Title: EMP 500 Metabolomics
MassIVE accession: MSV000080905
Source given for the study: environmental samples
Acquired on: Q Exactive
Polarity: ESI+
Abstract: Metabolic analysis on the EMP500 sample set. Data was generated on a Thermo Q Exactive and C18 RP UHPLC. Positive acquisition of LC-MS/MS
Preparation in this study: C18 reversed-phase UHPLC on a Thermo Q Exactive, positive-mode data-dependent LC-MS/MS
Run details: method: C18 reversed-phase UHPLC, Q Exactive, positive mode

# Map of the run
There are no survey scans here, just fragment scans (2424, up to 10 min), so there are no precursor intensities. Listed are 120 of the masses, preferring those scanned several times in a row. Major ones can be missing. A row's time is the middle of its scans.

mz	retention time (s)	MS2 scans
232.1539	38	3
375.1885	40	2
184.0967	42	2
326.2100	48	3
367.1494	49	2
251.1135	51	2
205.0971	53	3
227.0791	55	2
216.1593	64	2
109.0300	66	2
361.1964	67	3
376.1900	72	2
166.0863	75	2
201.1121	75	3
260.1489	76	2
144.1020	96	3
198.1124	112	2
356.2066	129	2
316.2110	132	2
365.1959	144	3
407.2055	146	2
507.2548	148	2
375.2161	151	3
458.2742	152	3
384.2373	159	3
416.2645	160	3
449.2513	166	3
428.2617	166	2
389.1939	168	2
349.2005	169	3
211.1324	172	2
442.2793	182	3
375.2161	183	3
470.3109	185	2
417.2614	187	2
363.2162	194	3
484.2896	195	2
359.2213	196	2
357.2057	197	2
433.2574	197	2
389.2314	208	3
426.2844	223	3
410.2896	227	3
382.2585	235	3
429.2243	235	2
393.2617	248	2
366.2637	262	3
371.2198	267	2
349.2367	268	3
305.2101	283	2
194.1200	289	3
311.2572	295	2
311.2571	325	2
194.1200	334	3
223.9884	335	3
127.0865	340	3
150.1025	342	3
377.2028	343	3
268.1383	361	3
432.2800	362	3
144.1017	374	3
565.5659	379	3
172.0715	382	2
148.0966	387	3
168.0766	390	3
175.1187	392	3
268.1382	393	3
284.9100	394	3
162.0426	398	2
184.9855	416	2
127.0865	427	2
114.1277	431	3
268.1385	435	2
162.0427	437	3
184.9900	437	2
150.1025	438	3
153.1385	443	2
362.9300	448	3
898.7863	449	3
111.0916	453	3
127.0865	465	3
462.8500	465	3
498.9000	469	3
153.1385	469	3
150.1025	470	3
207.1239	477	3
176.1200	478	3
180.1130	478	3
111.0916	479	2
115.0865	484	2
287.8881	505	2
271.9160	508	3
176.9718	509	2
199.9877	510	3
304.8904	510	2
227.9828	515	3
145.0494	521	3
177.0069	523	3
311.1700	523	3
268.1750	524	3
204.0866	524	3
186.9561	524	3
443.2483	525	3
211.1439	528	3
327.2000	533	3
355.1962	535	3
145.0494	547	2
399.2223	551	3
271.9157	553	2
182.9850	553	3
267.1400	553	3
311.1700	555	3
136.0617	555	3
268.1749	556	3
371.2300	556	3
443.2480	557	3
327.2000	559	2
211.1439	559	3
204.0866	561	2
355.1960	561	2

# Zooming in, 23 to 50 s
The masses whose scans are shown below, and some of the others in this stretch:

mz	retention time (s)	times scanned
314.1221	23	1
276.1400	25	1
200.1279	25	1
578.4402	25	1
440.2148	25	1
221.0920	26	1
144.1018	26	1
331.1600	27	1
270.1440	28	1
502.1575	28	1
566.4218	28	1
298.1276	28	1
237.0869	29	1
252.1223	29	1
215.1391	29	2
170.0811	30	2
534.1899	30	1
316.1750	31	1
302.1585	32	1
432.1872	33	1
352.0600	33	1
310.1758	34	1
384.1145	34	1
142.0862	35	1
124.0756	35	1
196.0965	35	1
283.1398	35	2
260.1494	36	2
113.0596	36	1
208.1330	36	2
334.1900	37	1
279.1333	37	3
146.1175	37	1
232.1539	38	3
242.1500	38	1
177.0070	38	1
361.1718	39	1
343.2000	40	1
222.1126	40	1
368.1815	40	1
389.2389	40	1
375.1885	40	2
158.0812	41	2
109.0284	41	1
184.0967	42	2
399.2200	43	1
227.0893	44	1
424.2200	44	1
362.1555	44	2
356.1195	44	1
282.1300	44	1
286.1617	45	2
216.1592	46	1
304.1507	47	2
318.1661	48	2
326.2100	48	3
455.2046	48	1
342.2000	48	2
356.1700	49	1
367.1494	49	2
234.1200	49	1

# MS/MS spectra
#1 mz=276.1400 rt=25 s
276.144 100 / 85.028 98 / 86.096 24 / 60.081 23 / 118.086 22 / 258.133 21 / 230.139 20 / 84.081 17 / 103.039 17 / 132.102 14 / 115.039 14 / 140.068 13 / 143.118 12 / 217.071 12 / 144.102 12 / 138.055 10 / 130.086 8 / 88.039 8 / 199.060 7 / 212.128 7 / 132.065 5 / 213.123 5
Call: By mass alone: 118.086 C5H12NO2+, 86.096 C5H12N+, 84.081 C5H10N+, 60.081 C3H10N+. Commonly read as 86.096 (leucine or isoleucine immonium), 84.081 (lysine or pipecolate immonium), though other structures fit.

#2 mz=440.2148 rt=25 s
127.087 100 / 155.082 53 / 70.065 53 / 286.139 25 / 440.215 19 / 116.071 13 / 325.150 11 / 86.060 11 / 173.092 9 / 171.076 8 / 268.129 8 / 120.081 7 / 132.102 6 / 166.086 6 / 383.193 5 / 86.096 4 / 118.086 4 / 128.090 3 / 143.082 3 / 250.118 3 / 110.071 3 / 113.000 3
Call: Tentatively NCC(=O)N1CCCC1C(=O)N1CC(O)CC1C(=O)NCC(=O)N1CCCC1C(=O)O or a related isomer (C19H29N5O7, [M+H]+).
Peak formulas, by exact mass:
m/z 70.065 C4H8N+
m/z 86.060 C4H8NO+
m/z 86.096 C5H12N+
m/z 116.071 C5H10NO2+
m/z 120.081 C8H10N+
m/z 127.087 C6H11N2O+
m/z 132.102 C6H14NO2+
m/z 155.082 C7H11N2O2+
m/z 166.086 C9H12NO2+
m/z 171.076 C7H11N2O3+
m/z 173.092 C7H13N2O3+
m/z 268.129 C12H18N3O4+ loss of C7H12N2O3
m/z 286.139 C12H20N3O5+ loss of C7H10N2O2
m/z 325.150 C14H21N4O5+ loss of C5H9NO2
m/z 383.193 C17H27N4O6+ loss of C2H3NO
m/z 440.215 precursor

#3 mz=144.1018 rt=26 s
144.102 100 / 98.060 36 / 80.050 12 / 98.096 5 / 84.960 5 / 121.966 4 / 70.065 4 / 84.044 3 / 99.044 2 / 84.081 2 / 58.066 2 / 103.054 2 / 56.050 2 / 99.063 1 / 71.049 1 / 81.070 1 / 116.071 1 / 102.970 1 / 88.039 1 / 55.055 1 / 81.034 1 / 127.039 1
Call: Composition C7H14NO2+; not identified further.
Peak formulas, by exact mass:
m/z 56.050 C3H6N+ loss of C4H8O2
m/z 58.066 C3H8N+ loss of C4H6O2
m/z 70.065 C4H8N+ loss of C3H6O2
m/z 80.050 C5H6N+
m/z 84.044 C4H6NO+ loss of C3H8O
m/z 84.081 C5H10N+ loss of C2H4O2
m/z 98.060 C5H8NO+ loss of C2H6O
m/z 98.096 C6H12N+ loss of CH2O2
m/z 99.044 C5H7O2+ loss of C2H7N
m/z 144.102 precursor

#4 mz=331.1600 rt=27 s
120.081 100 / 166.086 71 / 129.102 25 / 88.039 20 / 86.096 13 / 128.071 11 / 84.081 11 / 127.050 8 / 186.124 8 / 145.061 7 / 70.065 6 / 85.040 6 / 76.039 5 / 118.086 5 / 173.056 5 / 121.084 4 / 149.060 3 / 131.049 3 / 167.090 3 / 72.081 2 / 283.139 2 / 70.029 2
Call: Possibly a dimer of the ion at 166.086. Ranked ion formulas (unconfirmed): C13H23N4O6+ 0.13. By mass alone: 145.061 C5H9N2O3+, 127.050 C5H7N2O2+, 120.081 C8H10N+, 118.086 C5H12NO2+, 88.039 C3H6NO2+, 86.096 C5H12N+, 85.040 C3H5N2O+, 84.081 C5H10N+, 76.039 C2H6NO2+, 70.065 C4H8N+. Commonly read as 120.081 (phenylalanine immonium), though other structures fit.

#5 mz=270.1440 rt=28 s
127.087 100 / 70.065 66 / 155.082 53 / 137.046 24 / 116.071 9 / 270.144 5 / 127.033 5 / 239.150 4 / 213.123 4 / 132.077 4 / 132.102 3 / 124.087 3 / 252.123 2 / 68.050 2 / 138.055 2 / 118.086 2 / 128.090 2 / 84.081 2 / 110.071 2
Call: [M+H]+ of C12H19N3O4; probably Gly-Pro-Pro, NCC(=O)N1CCCC1C(=O)N1CCCC1C(=O)O or a near isomer.
Peak formulas, by exact mass:
m/z 70.065 C4H8N+
m/z 116.071 C5H10NO2+ loss of C7H10N2O2
m/z 127.087 C6H11N2O+ loss of C6H9NO3
m/z 155.082 C7H11N2O2+ loss of C5H9NO2
m/z 270.144 precursor

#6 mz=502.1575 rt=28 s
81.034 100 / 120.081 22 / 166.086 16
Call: Ranked ion formulas (unconfirmed): C20H29N3O10P+ 0.17; C25H25N3NaO7+ 0.16. By mass alone: 120.081 C8H10N+, 81.034 C5H5O+. Commonly read as 120.081 (phenylalanine immonium), though other structures fit.

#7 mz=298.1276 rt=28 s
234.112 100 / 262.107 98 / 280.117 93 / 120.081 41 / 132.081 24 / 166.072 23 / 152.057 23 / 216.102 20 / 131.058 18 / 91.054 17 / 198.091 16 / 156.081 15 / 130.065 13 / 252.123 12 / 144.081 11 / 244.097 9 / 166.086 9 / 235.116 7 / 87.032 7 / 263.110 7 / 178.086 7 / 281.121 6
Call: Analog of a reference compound (O=CC(NC(Cc1ccccc1)C(=O)O)C(O)C(O)C(O)CO); mass difference -30.0106, -CH2O. So [M+H]+ of C14H19NO6. The formula is firmer than the structure.
Peak formulas, by exact mass:
m/z 91.054 C7H7+
m/z 120.081 C8H10N+ loss of C6H10O6
m/z 130.065 C9H8N+ loss of C5H12O6
m/z 132.081 C9H10N+ loss of C5H10O6
m/z 144.081 C10H10N+ loss of C4H10O6
m/z 156.081 C11H10N+
m/z 166.086 C9H12NO2+ loss of C5H8O4
m/z 178.086 C10H12NO2+ loss of C4H8O4
m/z 198.091 C13H12NO+
m/z 216.102 C13H14NO2+
m/z 234.112 C13H16NO3+ loss of CH2O2 + H2O
m/z 244.097 C14H14NO3+ loss of 3 H2O
m/z 252.123 C13H18NO4+ loss of CH2O2
m/z 262.107 C14H16NO4+ loss of 2 H2O
m/z 280.117 C14H18NO5+ loss of H2O

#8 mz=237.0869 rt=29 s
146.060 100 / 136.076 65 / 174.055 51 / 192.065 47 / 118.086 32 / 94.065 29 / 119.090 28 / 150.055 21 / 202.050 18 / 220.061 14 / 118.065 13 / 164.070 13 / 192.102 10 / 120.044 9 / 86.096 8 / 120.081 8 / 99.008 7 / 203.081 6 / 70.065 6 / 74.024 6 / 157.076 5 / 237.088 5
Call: Formula C11H12N2O4, ion [M+H]+. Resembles Formylkynurenine (NC(CC(=O)c1ccccc1NC=O)C(=O)O) but not peak for peak; possibly an isomer.
Peak formulas, by exact mass:
m/z 70.065 C4H8N+ loss of C7H5NO4
m/z 74.024 C2H4NO2+ loss of C9H9NO2
m/z 94.065 C6H8N+ loss of C5H5NO4
m/z 99.008 C4H3O3+ loss of C7H10N2O
m/z 118.065 C8H8N+ loss of C3H5NO4
m/z 120.044 C7H6NO+ loss of C4H7NO3
m/z 136.076 C8H10NO+ loss of C3H3NO3
m/z 146.060 C9H8NO+ loss of C2H5NO3
m/z 150.055 C8H8NO2+ loss of C3H5NO2
m/z 164.070 C9H10NO2+ loss of C2H3NO2
m/z 174.055 C10H8NO2+ loss of CH5NO2
m/z 192.065 C10H10NO3+ loss of CH3NO
m/z 202.050 C11H8NO3+ loss of H2O + NH3
m/z 220.061 C11H10NO4+ loss of NH3
m/z 237.088 precursor

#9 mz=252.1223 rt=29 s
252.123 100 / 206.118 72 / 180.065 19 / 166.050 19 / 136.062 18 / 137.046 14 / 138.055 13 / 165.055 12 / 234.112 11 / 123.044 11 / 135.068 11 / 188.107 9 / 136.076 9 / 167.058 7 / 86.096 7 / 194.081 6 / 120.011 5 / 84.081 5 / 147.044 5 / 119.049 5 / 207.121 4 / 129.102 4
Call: Ion C13H18NO4+, likely [M+H]+ of C13H17NO4; structure open.
Possible structures for C13H17NO4 [M+H]+ (probability):
CC(=O)C(C)NC(Cc1ccc(O)cc1)C(=O)O (in silico): 0.14
3-(4-hydroxyphenyl)-2-(2-oxobutylamino)propanoic acid, CCC(=O)CNC(Cc1ccc(O)cc1)C(=O)O: 0.08
O=C(O)C(Cc1ccc(O)cc1)NCC=CCO (in silico): 0.06
N-(3-Oxobutyl)-tyrosine, CC(=O)CCNC(Cc1ccc(O)cc1)C(=O)O: 0.03
not listed: 0.69
Peak formulas, by exact mass:
m/z 84.081 C5H10N+ loss of C8H8O4
m/z 86.096 C5H12N+ loss of C8H6O4
m/z 119.049 C8H7O+ loss of C5H11NO3
m/z 123.044 C7H7O2+ loss of C6H11NO2
m/z 135.068 C8H9NO+•
m/z 136.076 C8H10NO+ loss of C5H8O3
m/z 138.055 C7H8NO2+ loss of C6H10O2
m/z 147.044 C9H7O2+ loss of C4H11NO2
m/z 165.055 C9H9O3+ loss of C4H9NO
m/z 166.050 C8H8NO3+ loss of C5H10O
m/z 180.065 C9H10NO3+ loss of C4H8O
m/z 188.107 C12H14NO+ loss of CH2O2 + H2O
m/z 194.081 C10H12NO3+ loss of C3H6O
m/z 206.118 C12H16NO2+ loss of CH2O2
m/z 234.112 C13H16NO3+ loss of H2O
m/z 252.123 precursor

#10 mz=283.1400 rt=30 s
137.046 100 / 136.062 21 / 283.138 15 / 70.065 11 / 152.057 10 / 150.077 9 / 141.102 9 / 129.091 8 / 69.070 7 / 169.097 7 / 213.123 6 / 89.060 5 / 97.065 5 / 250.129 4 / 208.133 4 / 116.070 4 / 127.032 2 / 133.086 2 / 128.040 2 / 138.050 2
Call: Tentative composition C12H19N4O4+. This scan alone may not settle the call.
Possible structures for C12H18N4O4 [M+H]+ (probability):
CC(=O)NCCC(=O)NC(Cc1cncn1C)C(=O)O (in silico): 0.14
not listed: 0.86
Peak formulas, by exact mass:
m/z 69.070 C5H9+
m/z 70.065 C4H8N+
m/z 89.060 C4H9O2+ loss of C8H10N4O2
m/z 97.065 C6H9O+ loss of C6H10N4O3
m/z 129.091 C7H13O2+ loss of C5H6N4O2
m/z 137.046 C5H5N4O+ loss of C7H14O3
m/z 141.102 C7H13N2O+ loss of C5H6N2O3
m/z 169.097 C8H13N2O2+ loss of C4H6N2O2
m/z 213.123 C10H17N2O3+ loss of C2H2N2O
m/z 283.138 precursor

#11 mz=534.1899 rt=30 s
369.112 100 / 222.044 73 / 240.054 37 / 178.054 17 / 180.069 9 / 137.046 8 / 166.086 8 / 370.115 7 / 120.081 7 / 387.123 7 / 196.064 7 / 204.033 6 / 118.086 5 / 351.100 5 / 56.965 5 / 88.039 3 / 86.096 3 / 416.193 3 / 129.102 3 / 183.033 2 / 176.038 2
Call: Ranked ion formulas (unconfirmed): C25H32N3O8S+ 0.10. By mass alone: 137.046 C5H5N4O+, 120.081 C8H10N+, 118.086 C5H12NO2+.

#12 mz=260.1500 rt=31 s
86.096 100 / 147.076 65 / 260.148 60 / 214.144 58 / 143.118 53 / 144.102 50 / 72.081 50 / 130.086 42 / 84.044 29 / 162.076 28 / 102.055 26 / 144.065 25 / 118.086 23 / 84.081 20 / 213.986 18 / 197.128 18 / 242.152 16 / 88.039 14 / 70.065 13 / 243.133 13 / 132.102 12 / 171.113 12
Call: Ion C12H22NO5+, likely [M+H]+ of C12H21NO5; structure open. This scan alone may not settle the call.
Peak formulas, by exact mass:
m/z 70.065 C4H8N+ loss of C8H14O5
m/z 72.081 C4H10N+ loss of C8H12O5
m/z 84.044 C4H6NO+ loss of C8H16O4
m/z 84.081 C5H10N+ loss of C7H12O5
m/z 86.096 C5H12N+ loss of C7H10O5
m/z 88.039 C3H6NO2+ loss of C9H16O3
m/z 102.055 C4H8NO2+ loss of C8H14O3
m/z 118.086 C5H12NO2+ loss of C7H10O3
m/z 130.086 C6H12NO2+ loss of C6H10O3
m/z 132.102 C6H14NO2+ loss of C6H8O3
m/z 144.065 C6H10NO3+ loss of C6H12O2
m/z 144.102 C7H14NO2+ loss of C5H8O3
m/z 162.076 C6H12NO4+ loss of C6H10O
m/z 214.144 C11H20NO3+ loss of CH2O2
m/z 260.148 precursor

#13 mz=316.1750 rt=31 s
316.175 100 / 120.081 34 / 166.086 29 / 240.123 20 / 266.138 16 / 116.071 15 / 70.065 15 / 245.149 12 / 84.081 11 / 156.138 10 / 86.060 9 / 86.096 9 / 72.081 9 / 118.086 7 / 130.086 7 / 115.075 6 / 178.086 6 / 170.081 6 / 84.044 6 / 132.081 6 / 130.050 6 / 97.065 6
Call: Tentative composition C15H26NO6+.
Peak formulas, by exact mass:
m/z 70.065 C4H8N+
m/z 72.081 C4H10N+
m/z 84.044 C4H6NO+
m/z 84.081 C5H10N+
m/z 86.060 C4H8NO+
m/z 86.096 C5H12N+
m/z 97.065 C6H9O+
m/z 115.075 C6H11O2+
m/z 116.071 C5H10NO2+
m/z 118.086 C5H12NO2+ loss of C10H14O4
m/z 120.081 C8H10N+ loss of C7H16O6
m/z 130.050 C5H8NO3+ loss of C10H18O3
m/z 130.086 C6H12NO2+ loss of C9H14O4
m/z 132.081 C9H10N+
m/z 156.138 C9H18NO+ loss of C6H8O5
m/z 166.086 C9H12NO2+ loss of C6H14O4
m/z 170.081 C8H12NO3+ loss of C7H14O3
m/z 240.123 C12H18NO4+ loss of C3H8O2
m/z 266.138 C14H20NO4+
m/z 316.175 precursor

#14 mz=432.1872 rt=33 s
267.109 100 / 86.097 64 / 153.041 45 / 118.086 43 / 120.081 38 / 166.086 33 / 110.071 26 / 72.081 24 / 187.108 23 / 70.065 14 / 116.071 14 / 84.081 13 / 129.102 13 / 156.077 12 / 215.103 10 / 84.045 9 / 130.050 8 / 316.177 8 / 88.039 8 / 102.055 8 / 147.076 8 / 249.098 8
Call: Tentative composition C20H26N5O6+.
Peak formulas, by exact mass:
m/z 70.065 C4H8N+
m/z 72.081 C4H10N+
m/z 84.045 C4H6NO+
m/z 84.081 C5H10N+
m/z 86.097 C5H12N+
m/z 88.039 C3H6NO2+
m/z 102.055 C4H8NO2+
m/z 110.071 C5H8N3+
m/z 116.071 C5H10NO2+
m/z 118.086 C5H12NO2+
m/z 120.081 C8H10N+
m/z 129.102 C6H13N2O+
m/z 130.050 C5H8NO3+
m/z 147.076 C5H11N2O3+
m/z 153.041 C5H5N4O2+
m/z 156.077 C6H10N3O2+
m/z 166.086 C9H12NO2+
m/z 187.108 C8H15N2O3+
m/z 215.103 C9H15N2O4+
m/z 249.098 C11H13N4O3+ loss of C9H13NO3
m/z 267.109 C11H15N4O4+ loss of C9H11NO2

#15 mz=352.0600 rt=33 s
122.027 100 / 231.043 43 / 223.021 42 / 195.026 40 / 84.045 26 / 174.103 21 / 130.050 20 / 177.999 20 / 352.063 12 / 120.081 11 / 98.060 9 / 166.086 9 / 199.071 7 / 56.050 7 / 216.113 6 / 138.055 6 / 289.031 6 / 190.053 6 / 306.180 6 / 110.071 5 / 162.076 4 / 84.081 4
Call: Composition C11H18N3O6S2+; not identified further.
Peak formulas, by exact mass:
m/z 56.050 C3H6N+
m/z 84.045 C4H6NO+
m/z 84.081 C5H10N+
m/z 98.060 C5H8NO+
m/z 110.071 C5H8N3+
m/z 120.081 C8H10N+
m/z 122.027 C3H8NO2S+
m/z 130.050 C5H8NO3+
m/z 138.055 C7H8NO2+
m/z 162.076 C6H12NO4+ loss of C5H6N2O2S2
m/z 166.086 C9H12NO2+ loss of C2H6N2O4S2
m/z 174.103 C10H12N3+
m/z 177.999 C5H8NO2S2+ loss of C6H10N2O4
m/z 190.053 C7H12NO3S+ loss of C4H6N2O3S
m/z 195.026 C5H11N2O2S2+ loss of C6H7NO4
m/z 199.071 C8H11N2O4+ loss of C3H7NO2S2
m/z 223.021 C6H11N2O3S2+ loss of C5H7NO3
m/z 231.043 C8H11N2O4S+ loss of C3H7NO2S
m/z 289.031 C10H13N2O4S2+ loss of CH5NO2
m/z 352.063 precursor

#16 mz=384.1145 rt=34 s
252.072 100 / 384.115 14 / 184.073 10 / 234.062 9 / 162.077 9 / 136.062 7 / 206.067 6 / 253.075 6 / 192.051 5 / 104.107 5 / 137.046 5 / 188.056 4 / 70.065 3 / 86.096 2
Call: S-N6-succinyladenosine, C14H17N5O8, [M+H]+, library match (level 2). SMILES O=C(O)CC(Nc1ncnc2c1ncn2C1OC(CO)C(O)C1O)C(=O)O Stereochemistry is not determined.
Peak formulas, by exact mass:
m/z 136.062 C5H6N5+ protonated adenine
m/z 162.077 C7H8N5+
m/z 188.056 C8H6N5O+ loss of C6H12O7
m/z 192.051 C7H6N5O2+ loss of C7H12O6
m/z 206.067 C8H8N5O2+ loss of C6H10O6
m/z 252.072 C9H10N5O4+ (piece *n1cnc2c(NC(CC(=O)O)C(=O)O)ncnc21)
m/z 384.115 precursor

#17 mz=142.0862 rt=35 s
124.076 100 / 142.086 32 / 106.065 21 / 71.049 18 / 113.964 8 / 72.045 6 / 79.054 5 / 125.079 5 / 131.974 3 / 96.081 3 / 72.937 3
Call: Composition C7H12NO2+; not identified further.
Peak formulas, by exact mass:
m/z 71.049 C4H7O+ loss of C3H5NO
m/z 72.045 C3H6NO+ loss of C4H6O
m/z 79.054 C6H7+ loss of CH5NO2
m/z 106.065 C7H8N+ loss of 2 H2O
m/z 124.076 C7H10NO+ loss of H2O
m/z 142.086 precursor

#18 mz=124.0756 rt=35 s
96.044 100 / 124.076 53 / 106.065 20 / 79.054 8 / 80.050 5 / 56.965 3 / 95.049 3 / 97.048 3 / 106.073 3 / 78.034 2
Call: Composition C7H10NO+; not identified further.
Peak formulas, by exact mass:
m/z 79.054 C6H7+ loss of CH3NO
m/z 80.050 C5H6N+ loss of C2H4O
m/z 96.044 C5H6NO+ loss of C2H4
m/z 106.065 C7H8N+ loss of H2O
m/z 124.076 precursor

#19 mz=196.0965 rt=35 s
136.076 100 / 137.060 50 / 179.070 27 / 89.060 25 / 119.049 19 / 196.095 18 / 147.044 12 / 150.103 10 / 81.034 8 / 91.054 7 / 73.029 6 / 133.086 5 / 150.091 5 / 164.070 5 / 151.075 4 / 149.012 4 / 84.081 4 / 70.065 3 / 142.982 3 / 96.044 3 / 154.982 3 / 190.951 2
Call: Formula C10H13NO3, ion [M+H]+. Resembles Tyrosine methyl ester (COC(=O)C(N)Cc1ccc(O)cc1) but not peak for peak; possibly an isomer.
Peak formulas, by exact mass:
m/z 91.054 C7H7+ loss of C3H7NO3
m/z 119.049 C8H7O+ loss of C2H7NO2
m/z 136.076 C8H10NO+ loss of C2H4O2
m/z 137.060 C8H9O2+ loss of C2H5NO
m/z 147.044 C9H7O2+
m/z 151.075 C9H11O2+ loss of CH3NO
m/z 179.070 C10H11O3+ loss of NH3
m/z 196.095 precursor

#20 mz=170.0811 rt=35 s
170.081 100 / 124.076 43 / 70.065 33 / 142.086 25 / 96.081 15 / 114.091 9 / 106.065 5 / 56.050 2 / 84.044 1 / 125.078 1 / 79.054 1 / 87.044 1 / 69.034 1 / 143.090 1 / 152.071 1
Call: Composition C8H12NO3+; not identified further.
Possible structures for C8H11NO3 [M+H]+ (probability):
CC1OC(=O)C2CCCN2C1=O: 0.13
not listed: 0.87
Peak formulas, by exact mass:
m/z 56.050 C3H6N+ loss of C5H6O3
m/z 70.065 C4H8N+ loss of C4H4O3
m/z 96.081 C6H10N+ loss of C2H2O3
m/z 106.065 C7H8N+ loss of CH2O2 + H2O
m/z 114.091 C6H12NO+ loss of C2O2
m/z 124.076 C7H10NO+ loss of CH2O2
m/z 142.086 C7H12NO2+ loss of CO
m/z 170.081 precursor

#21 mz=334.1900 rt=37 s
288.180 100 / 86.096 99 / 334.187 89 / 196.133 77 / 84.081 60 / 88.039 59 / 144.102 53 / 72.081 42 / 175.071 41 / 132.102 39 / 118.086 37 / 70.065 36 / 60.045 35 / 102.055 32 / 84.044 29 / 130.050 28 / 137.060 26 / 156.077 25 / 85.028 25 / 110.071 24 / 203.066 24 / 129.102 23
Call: By mass alone: 144.102 C7H14NO2+, 130.050 C5H8NO3+, 118.086 C5H12NO2+, 102.055 C4H8NO2+, 88.039 C3H6NO2+, 86.096 C5H12N+, 85.028 C4H5O2+, 84.081 C5H10N+, 84.044 C4H6NO+, 72.081 C4H10N+, 70.065 C4H8N+, 60.045 C2H6NO+. Commonly read as 86.096 (leucine or isoleucine immonium), 84.081 (lysine or pipecolate immonium), 84.044 (glutamate or glutamine fragment), though other structures fit.

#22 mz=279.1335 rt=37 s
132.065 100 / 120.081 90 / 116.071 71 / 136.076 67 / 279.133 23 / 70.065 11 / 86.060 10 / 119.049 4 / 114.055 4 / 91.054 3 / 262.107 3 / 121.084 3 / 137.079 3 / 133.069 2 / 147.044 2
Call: [M+H]+ of C14H18N2O4; probably tyrosyl-proline, NC(Cc1ccc(O)cc1)C(=O)N1CCCC1C(=O)O or a near isomer.
Possible structures for C14H18N2O4 [M+H]+ (probability):
tyrosyl-proline, NC(Cc1ccc(O)cc1)C(=O)N1CCCC1C(=O)O: 0.32
NC(Cc1ccccc1)C(=O)N1CC(O)CC1C(=O)O: 0.12
not listed: 0.56
Peak formulas, by exact mass:
m/z 70.065 C4H8N+
m/z 86.060 C4H8NO+ loss of C10H11NO3
m/z 116.071 C5H10NO2+ loss of C9H9NO2
m/z 120.081 C8H10N+ loss of C6H9NO4
m/z 132.065 C5H10NO3+ loss of C9H9NO
m/z 136.076 C8H10NO+ loss of C6H9NO3
m/z 279.133 precursor

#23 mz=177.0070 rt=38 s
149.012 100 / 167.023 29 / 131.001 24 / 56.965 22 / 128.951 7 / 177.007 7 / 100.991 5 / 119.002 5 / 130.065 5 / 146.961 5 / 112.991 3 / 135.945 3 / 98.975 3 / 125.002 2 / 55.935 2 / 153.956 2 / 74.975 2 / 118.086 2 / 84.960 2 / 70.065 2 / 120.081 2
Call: Likely metal adduct ion.

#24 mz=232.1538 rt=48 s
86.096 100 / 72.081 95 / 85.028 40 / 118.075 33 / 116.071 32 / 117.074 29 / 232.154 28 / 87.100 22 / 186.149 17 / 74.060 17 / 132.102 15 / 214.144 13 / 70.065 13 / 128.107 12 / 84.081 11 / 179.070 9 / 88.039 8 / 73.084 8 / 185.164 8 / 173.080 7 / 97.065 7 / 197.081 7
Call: Composition C11H22NO4+; not identified further. Likely class: Carboxylic acids and derivatives.
Peak formulas, by exact mass:
m/z 70.065 C4H8N+ loss of C7H14O4
m/z 72.081 C4H10N+ loss of C7H12O4
m/z 74.060 C3H8NO+ loss of C8H14O3
m/z 84.081 C5H10N+ loss of C6H12O4
m/z 85.028 C4H5O2+ loss of C7H17NO2
m/z 86.096 C5H12N+ loss of C6H10O4
m/z 88.039 C3H6NO2+ loss of C8H16O2
m/z 97.065 C6H9O+ loss of C5H13NO3
m/z 116.071 C5H10NO2+ loss of C6H12O2
m/z 128.107 C7H14NO+ loss of C4H8O3
m/z 132.102 C6H14NO2+ loss of C5H8O2
m/z 173.080 C8H13O4+ loss of C3H9N
m/z 186.149 C10H20NO2+ loss of CH2O2
m/z 214.144 C11H20NO3+ loss of H2O
m/z 232.154 precursor

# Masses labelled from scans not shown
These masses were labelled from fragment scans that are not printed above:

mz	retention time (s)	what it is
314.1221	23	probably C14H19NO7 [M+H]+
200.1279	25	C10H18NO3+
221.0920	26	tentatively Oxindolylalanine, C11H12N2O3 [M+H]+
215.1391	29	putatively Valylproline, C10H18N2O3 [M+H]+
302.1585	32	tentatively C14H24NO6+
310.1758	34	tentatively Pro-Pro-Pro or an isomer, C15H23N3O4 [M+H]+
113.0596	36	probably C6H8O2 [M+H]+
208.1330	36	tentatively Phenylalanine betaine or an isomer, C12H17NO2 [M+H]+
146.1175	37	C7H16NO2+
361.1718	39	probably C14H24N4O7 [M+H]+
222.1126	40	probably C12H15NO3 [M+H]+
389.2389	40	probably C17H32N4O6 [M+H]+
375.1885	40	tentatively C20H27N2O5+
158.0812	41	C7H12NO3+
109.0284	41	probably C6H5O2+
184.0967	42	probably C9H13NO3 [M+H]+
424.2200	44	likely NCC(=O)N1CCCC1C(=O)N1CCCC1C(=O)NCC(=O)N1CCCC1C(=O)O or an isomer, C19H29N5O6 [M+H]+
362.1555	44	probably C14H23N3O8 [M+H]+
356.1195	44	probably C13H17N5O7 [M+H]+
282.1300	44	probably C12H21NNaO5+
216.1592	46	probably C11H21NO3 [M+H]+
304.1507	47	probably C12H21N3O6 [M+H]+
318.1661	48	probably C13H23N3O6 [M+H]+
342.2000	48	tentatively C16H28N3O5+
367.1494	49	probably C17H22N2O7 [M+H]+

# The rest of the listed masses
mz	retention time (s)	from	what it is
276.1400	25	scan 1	unlabelled
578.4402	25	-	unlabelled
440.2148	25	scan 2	tentatively NCC(=O)N1CCCC1C(=O)N1CC(O)CC1C(=O)NCC(=O)N1CCCC1C(=O)O or an isomer, C19H29N5O7 [M+H]+
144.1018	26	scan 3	C7H14NO2+
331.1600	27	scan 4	unlabelled
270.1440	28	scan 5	likely Gly-Pro-Pro or an isomer, C12H19N3O4 [M+H]+
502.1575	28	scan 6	unlabelled
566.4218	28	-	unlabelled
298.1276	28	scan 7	probably C14H19NO6 [M+H]+
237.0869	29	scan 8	tentatively Formylkynurenine or an isomer, C11H12N2O4 [M+H]+
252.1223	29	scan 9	probably C13H17NO4 [M+H]+
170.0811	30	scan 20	C8H12NO3+
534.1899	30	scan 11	unlabelled
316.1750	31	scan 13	tentatively C15H26NO6+
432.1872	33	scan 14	tentatively C20H26N5O6+
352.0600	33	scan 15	C11H18N3O6S2+
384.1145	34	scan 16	putatively S-N6-succinyladenosine, C14H17N5O8 [M+H]+
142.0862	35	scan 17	C7H12NO2+
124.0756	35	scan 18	C7H10NO+
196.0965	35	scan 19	tentatively Tyrosine methyl ester or an isomer, C10H13NO3 [M+H]+
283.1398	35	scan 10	tentatively C12H19N4O4+
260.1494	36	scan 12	probably C12H21NO5 [M+H]+
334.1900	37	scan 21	unlabelled
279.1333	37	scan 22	likely tyrosyl-proline or an isomer, C14H18N2O4 [M+H]+
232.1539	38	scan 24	C11H22NO4+
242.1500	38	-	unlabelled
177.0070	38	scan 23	probably a metal adduct ion
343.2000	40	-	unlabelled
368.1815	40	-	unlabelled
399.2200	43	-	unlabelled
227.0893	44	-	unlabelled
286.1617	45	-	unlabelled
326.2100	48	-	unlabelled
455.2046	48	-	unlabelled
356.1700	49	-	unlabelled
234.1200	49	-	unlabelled